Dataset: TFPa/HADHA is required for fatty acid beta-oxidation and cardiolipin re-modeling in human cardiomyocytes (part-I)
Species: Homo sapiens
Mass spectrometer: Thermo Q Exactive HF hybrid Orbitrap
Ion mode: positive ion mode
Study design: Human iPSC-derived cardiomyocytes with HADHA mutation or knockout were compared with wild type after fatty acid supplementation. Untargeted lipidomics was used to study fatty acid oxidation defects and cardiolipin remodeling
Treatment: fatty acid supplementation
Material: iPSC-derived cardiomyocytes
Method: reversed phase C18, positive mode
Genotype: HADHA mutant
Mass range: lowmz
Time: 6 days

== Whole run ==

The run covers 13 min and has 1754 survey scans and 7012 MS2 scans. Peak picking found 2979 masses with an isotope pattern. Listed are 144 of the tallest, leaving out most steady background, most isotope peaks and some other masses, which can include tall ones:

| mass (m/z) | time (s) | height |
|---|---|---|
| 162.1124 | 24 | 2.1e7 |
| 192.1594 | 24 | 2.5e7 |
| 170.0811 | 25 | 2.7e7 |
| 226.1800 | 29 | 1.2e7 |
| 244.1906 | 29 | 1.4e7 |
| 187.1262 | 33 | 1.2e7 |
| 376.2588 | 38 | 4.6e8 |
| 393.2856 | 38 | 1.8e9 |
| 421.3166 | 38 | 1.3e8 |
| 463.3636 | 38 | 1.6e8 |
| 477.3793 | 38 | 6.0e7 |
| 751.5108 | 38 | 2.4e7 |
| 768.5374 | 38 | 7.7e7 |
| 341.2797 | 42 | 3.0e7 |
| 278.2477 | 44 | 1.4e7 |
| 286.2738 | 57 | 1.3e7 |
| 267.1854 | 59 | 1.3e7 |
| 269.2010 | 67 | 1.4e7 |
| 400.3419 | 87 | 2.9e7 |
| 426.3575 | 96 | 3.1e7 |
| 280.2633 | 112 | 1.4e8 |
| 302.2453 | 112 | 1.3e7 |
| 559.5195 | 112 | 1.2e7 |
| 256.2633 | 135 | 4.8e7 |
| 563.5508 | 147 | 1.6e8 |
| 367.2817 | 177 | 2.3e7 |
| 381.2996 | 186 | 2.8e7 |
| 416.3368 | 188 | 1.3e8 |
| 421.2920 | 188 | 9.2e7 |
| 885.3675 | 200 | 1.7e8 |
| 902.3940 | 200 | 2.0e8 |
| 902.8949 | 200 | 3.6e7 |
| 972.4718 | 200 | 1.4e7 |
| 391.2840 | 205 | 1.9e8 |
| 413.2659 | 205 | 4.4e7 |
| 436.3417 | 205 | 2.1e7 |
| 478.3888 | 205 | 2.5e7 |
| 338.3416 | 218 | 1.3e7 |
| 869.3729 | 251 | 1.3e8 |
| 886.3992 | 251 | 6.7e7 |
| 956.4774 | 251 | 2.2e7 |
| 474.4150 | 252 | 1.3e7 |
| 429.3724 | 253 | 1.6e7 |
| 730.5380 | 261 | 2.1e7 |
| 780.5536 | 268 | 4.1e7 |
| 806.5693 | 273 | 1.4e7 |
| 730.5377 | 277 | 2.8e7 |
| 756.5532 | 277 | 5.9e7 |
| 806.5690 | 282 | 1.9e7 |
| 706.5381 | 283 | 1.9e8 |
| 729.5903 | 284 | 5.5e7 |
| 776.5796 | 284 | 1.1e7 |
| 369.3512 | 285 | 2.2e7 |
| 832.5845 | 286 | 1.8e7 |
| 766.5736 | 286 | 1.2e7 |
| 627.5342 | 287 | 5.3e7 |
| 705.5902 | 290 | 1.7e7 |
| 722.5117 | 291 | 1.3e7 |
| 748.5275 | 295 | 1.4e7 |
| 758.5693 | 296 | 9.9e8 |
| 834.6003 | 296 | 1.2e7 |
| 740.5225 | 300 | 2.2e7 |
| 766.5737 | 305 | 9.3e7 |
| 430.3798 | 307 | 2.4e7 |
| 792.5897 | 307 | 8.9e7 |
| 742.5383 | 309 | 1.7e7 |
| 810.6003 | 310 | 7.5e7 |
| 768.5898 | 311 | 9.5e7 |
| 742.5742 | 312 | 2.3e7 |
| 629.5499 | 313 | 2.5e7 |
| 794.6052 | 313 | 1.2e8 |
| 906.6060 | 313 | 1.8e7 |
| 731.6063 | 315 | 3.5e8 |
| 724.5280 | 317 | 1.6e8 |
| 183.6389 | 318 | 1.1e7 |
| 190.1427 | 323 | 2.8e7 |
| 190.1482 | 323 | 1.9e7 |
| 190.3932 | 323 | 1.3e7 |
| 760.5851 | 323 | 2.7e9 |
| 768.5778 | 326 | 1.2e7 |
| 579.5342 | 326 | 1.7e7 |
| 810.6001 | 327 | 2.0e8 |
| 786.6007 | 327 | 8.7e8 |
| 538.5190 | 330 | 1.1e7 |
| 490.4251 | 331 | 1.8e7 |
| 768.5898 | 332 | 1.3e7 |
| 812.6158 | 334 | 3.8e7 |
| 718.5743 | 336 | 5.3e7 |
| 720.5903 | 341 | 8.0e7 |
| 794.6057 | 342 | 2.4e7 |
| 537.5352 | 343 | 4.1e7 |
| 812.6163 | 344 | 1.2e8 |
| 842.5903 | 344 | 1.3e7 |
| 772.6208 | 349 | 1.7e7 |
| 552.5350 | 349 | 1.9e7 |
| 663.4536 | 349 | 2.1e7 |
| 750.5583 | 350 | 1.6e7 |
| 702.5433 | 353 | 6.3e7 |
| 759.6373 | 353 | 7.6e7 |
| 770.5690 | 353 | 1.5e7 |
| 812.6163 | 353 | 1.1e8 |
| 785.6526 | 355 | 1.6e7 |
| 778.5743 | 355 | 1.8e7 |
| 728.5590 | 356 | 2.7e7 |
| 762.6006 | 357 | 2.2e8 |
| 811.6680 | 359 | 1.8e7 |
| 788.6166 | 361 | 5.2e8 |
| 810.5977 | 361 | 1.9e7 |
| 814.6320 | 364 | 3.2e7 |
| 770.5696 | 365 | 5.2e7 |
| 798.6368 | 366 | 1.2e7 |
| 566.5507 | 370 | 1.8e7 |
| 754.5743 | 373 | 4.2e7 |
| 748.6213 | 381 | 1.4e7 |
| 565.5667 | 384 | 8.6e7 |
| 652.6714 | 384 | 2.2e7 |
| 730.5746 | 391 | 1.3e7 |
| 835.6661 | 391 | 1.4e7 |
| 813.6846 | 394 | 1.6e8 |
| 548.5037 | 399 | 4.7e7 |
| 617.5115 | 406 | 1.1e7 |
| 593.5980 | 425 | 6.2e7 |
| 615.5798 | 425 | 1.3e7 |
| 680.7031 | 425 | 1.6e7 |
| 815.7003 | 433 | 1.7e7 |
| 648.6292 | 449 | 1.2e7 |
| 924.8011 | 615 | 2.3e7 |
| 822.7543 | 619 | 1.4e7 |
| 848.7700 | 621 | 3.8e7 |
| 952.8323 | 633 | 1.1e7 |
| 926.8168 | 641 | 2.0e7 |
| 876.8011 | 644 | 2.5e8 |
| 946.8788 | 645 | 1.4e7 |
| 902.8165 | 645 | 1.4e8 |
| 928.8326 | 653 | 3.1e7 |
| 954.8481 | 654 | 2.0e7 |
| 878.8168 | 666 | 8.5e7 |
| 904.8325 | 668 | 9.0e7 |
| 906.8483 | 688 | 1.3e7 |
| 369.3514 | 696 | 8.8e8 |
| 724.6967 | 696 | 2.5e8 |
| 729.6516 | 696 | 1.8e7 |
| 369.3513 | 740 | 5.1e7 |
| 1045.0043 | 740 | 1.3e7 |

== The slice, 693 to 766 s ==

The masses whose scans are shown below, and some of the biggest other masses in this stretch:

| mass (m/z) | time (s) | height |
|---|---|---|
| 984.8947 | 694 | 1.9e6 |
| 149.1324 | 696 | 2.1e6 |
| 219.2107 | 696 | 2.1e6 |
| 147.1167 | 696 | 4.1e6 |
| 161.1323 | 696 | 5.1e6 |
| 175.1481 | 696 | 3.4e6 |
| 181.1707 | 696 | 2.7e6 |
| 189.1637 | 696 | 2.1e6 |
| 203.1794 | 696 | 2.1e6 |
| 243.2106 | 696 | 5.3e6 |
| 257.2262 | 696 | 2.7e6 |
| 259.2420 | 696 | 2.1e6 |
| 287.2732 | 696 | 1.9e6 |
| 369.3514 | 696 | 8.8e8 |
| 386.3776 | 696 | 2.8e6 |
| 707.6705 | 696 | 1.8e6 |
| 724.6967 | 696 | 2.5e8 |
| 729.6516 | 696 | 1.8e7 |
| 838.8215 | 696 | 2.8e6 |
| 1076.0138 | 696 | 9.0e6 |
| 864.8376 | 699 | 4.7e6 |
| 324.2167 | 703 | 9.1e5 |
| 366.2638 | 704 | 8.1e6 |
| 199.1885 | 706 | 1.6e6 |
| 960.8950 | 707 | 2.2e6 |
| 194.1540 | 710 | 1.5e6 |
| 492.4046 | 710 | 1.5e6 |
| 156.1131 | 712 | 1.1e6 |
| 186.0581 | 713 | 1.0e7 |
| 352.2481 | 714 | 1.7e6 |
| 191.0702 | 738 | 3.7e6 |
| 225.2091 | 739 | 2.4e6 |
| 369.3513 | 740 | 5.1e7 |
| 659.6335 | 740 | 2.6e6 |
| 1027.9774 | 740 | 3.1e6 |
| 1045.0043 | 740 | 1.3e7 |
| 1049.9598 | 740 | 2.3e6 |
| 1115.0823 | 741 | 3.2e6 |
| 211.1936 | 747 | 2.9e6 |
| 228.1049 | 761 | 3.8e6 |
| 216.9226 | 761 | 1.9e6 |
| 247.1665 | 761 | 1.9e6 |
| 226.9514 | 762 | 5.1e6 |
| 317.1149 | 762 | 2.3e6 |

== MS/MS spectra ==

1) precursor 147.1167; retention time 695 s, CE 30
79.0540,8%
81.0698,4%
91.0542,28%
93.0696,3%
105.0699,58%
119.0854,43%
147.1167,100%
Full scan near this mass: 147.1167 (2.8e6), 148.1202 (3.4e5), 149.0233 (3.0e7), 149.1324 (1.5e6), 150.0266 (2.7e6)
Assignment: Ion formula C11H15+; adduct and structure open. (p = 1.00).
Fragment ions: m/z 79.0540 C6H7+ (loss of C5H8) | m/z 81.0698 C6H9+ (loss of C5H6) | m/z 91.0542 C7H7+ (loss of C4H8) | m/z 93.0696 C7H9+ (loss of C4H6) | m/z 105.0699 C8H9+ (loss of C3H6) | m/z 119.0854 C9H11+ (loss of C2H4) | m/z 147.1167 C11H15+ (precursor)

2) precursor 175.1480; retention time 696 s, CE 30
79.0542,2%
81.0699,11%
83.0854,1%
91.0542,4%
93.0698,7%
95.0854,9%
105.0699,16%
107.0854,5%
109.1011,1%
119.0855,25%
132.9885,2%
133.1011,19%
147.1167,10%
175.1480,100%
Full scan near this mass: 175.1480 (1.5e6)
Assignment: Ion formula C13H19+; adduct and structure open. (p = 1.00).
Fragment ions: m/z 79.0542 C6H7+ (loss of C7H12) | m/z 81.0699 C6H9+ (loss of C7H10) | m/z 83.0854 C6H11+ (loss of C7H8) | m/z 91.0542 C7H7+ (loss of C6H12) | m/z 93.0698 C7H9+ (loss of C6H10) | m/z 95.0854 C7H11+ (loss of C6H8) | m/z 105.0699 C8H9+ (loss of C5H10) | m/z 107.0854 C8H11+ (loss of C5H8) | m/z 109.1011 C8H13+ (loss of C5H6) | m/z 119.0855 C9H11+ (loss of C4H8) | m/z 133.1011 C10H13+ (loss of C3H6) | m/z 147.1167 C11H15+ (loss of C2H4) | m/z 175.1480 C13H19+ (precursor)

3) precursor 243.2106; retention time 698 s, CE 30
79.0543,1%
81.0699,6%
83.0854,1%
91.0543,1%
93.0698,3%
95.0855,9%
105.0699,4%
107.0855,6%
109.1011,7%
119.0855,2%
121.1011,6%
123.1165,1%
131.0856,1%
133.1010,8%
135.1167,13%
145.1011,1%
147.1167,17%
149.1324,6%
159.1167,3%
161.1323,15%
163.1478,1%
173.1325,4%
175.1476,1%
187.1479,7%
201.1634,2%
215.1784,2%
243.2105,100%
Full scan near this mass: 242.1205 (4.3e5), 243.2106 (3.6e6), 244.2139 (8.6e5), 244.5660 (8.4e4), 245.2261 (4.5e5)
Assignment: Ion formula C18H27+; adduct and structure open. (p = 1.00).
Fragment ions: m/z 79.0543 C6H7+ | m/z 81.0699 C6H9+ | m/z 83.0854 C6H11+ | m/z 91.0543 C7H7+ | m/z 93.0698 C7H9+ | m/z 95.0855 C7H11+ | m/z 105.0699 C8H9+ | m/z 107.0855 C8H11+ | m/z 109.1011 C8H13+ | m/z 119.0855 C9H11+ | m/z 121.1011 C9H13+ | m/z 123.1165 C9H15+ | m/z 131.0856 C10H11+ | m/z 133.1010 C10H13+ | m/z 135.1167 C10H15+ | m/z 145.1011 C11H13+ (loss of C7H14) | m/z 147.1167 C11H15+ (loss of C7H12) | m/z 149.1324 C11H17+ (loss of C7H10) | m/z 159.1167 C12H15+ (loss of C6H12) | m/z 161.1323 C12H17+ (loss of C6H10) | m/z 163.1478 C12H19+ (loss of C6H8) | m/z 173.1325 C13H17+ (loss of C5H10) | m/z 175.1476 C13H19+ (loss of C5H8) | m/z 187.1479 C14H19+ (loss of C4H8) | m/z 201.1634 C15H21+ (loss of C3H6) | m/z 215.1784 C16H23+ (loss of C2H4) | m/z 243.2105 C18H27+ (precursor)

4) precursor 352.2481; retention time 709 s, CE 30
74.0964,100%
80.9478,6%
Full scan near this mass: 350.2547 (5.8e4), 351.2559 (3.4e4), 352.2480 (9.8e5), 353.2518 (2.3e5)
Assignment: Best ion formula, uncertain: C20H34NO4+. This scan alone may not settle the call. (p = 0.90).
Fragment ions: m/z 74.0964 C4H12N+

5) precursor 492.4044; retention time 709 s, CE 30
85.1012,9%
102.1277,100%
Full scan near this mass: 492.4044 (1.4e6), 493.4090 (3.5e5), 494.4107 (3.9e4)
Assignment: Best ion formula, uncertain: C30H54NO4+. This scan alone may not settle the call. (p = 0.82).
Fragment ions: m/z 85.1012 C6H13+ | m/z 102.1277 C6H16N+

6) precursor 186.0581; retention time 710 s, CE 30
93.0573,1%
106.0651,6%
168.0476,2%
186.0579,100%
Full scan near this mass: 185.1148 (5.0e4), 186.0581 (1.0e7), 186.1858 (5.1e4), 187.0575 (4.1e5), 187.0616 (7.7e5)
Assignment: Best ion formula, uncertain: C8H12NO2S+. The call may need more than this one scan. (p = 0.73).
Fragment ions: m/z 93.0573 C6H7N+• | m/z 106.0651 C7H8N+ (loss of CH4O2S) | m/z 168.0476 C8H10NOS+ (loss of H2O) | m/z 186.0579 C8H12NO2S+ (precursor)

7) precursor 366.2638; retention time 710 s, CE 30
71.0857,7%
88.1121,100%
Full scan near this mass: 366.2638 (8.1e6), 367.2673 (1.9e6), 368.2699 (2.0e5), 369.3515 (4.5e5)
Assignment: Best ion formula, uncertain: C21H36NO4+. (p = 0.74).
Fragment ions: m/z 71.0857 C5H11+ | m/z 88.1121 C5H14N+

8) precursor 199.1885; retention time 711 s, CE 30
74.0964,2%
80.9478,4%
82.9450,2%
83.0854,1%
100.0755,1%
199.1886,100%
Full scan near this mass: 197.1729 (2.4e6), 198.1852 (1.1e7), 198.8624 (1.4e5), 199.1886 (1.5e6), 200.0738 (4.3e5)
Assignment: By mass alone: 74.0964 C4H12N+.

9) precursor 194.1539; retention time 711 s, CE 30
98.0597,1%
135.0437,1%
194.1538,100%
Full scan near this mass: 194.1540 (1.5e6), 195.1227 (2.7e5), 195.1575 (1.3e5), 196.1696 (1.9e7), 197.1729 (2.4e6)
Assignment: Best ion formula, uncertain: C12H20NO+.

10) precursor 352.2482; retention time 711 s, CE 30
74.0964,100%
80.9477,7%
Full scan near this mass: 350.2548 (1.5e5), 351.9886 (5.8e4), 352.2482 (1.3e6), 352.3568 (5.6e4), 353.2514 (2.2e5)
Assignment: Best ion formula, uncertain: C20H34NO4+. (p = 0.74).
Fragment ions: m/z 74.0964 C4H12N+

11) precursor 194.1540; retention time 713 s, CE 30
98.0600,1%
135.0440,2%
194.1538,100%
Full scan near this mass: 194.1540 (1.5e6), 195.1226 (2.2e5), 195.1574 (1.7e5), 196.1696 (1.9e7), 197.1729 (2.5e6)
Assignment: Best ion formula, uncertain: C12H20NO+.

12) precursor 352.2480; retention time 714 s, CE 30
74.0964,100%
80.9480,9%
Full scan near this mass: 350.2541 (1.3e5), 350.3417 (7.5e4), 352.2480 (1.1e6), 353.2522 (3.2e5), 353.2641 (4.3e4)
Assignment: Best ion formula, uncertain: C20H34NO4+. This scan alone may not settle the call. (p = 0.90).
Fragment ions: m/z 74.0964 C4H12N+

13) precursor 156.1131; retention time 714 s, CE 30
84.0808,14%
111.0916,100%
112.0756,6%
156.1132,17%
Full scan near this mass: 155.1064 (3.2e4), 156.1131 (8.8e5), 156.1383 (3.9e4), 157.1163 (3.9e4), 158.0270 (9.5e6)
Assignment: Ion C7H14N3O+, likely [M+H]+ of C7H13N3O; structure open. (p = 0.71). Class: Carboxylic acids and derivatives.
Fragment ions: m/z 84.0808 C5H10N+ (loss of C2H4N2O) | m/z 111.0916 C6H11N2+ (loss of CH3NO) | m/z 112.0756 C6H10NO+ (loss of CH4N2) | m/z 156.1132 C7H14N3O+ (precursor)

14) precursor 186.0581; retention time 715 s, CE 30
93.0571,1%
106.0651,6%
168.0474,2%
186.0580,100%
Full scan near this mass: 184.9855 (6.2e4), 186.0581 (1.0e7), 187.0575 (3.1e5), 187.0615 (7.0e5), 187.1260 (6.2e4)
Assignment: Best ion formula, uncertain: C8H12NO2S+. The call may need more than this one scan. (p = 0.73).
Fragment ions: m/z 93.0571 C6H7N+• | m/z 106.0651 C7H8N+ (loss of CH4O2S) | m/z 168.0474 C8H10NOS+ (loss of H2O) | m/z 186.0580 C8H12NO2S+ (precursor)

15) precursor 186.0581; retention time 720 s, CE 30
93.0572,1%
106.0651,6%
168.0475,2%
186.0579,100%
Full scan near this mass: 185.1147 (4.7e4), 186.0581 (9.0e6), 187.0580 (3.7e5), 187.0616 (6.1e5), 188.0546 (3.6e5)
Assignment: Best ion formula, uncertain: C8H12NO2S+. The call may need more than this one scan. (p = 0.73).
Fragment ions: m/z 93.0572 C6H7N+• | m/z 106.0651 C7H8N+ (loss of CH4O2S) | m/z 168.0475 C8H10NOS+ (loss of H2O) | m/z 186.0579 C8H12NO2S+ (precursor)

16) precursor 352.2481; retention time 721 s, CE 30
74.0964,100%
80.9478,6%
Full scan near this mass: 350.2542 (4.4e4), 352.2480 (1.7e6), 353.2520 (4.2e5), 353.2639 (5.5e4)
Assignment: Best ion formula, uncertain: C20H34NO4+. (p = 0.63).
Fragment ions: m/z 74.0964 C4H12N+

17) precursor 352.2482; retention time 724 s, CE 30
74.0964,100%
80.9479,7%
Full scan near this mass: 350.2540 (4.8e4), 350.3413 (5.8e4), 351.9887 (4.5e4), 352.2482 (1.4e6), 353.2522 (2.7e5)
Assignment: Best ion formula, uncertain: C20H34NO4+. (p = 0.74).
Fragment ions: m/z 74.0964 C4H12N+

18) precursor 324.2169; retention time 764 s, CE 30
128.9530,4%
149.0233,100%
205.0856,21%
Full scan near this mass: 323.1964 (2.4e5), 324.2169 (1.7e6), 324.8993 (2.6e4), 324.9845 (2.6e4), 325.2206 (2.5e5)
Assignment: Likely Dipentyl phthalate, CCCCCOC(=O)c1ccccc1C(=O)OCCCCC or a close isomer (C18H26O4, [M+NH4]+). (p = 0.82). Class: Benzene and substituted derivatives.
Fragment ions: m/z 149.0233 C8H5O3+

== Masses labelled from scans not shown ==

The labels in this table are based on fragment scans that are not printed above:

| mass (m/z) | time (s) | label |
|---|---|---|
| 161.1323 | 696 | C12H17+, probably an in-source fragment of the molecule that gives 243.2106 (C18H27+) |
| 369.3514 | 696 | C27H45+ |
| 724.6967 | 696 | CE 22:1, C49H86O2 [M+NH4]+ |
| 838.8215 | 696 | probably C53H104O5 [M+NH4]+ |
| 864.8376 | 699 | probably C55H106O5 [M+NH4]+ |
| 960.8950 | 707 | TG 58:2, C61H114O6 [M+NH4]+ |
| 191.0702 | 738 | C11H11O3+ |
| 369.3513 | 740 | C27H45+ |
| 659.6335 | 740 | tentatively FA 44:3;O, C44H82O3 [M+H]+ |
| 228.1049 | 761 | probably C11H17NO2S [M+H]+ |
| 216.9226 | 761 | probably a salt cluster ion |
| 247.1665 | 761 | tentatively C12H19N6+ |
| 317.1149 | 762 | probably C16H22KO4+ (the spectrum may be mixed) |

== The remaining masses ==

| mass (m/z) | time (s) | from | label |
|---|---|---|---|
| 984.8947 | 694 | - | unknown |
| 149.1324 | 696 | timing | probably an in-source fragment of the molecule that gives 243.2106 (C18H27+) |
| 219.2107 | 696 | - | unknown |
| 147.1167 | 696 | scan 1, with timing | C11H15+, probably an in-source fragment of the molecule that gives 243.2106 (C18H27+) |
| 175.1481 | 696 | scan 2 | C13H19+ |
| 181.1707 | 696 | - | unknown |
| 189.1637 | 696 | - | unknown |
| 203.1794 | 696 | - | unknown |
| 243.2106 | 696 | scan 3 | C18H27+ |
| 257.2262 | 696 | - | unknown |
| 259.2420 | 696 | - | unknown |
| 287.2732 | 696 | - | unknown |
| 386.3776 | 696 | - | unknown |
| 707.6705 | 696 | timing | probably [M+H]+ of the molecule that gives 724.6967 (CE 22:1) |
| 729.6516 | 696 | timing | probably [M+Na]+ of the molecule that gives 724.6967 (CE 22:1) |
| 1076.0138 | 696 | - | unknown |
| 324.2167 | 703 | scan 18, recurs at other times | likely Dipentyl phthalate or an isomer, C18H26O4 [M+NH4]+, usually a lab contaminant (perhaps background, or a peak's tail) |
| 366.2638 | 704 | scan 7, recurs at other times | tentatively C21H36NO4+ (perhaps background, or a peak's tail) |
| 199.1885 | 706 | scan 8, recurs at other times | unknown (perhaps background, or a peak's tail) |
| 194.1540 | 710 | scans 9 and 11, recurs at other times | tentatively C12H20NO+ (perhaps background, or a peak's tail) |
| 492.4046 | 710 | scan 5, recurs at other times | tentatively C30H54NO4+ (perhaps background, or a peak's tail) |
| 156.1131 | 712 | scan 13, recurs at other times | probably C7H13N3O [M+H]+ (perhaps background, or a peak's tail) |
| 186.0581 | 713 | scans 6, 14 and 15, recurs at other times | tentatively C8H12NO2S+ (perhaps background, or a peak's tail) |
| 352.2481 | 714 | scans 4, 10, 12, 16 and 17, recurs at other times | tentatively C20H34NO4+ (perhaps background, or a peak's tail) |
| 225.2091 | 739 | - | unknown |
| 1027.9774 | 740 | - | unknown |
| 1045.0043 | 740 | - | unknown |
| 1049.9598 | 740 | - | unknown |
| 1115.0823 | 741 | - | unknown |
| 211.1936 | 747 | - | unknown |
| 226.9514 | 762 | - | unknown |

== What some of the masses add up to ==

- At 696 s, 3 masses probably come from one molecule, CE 22:1 (C49H86O2): 724.6967 [M+NH4]+, 707.6705 [M+H]+ and 729.6516 [M+Na]+.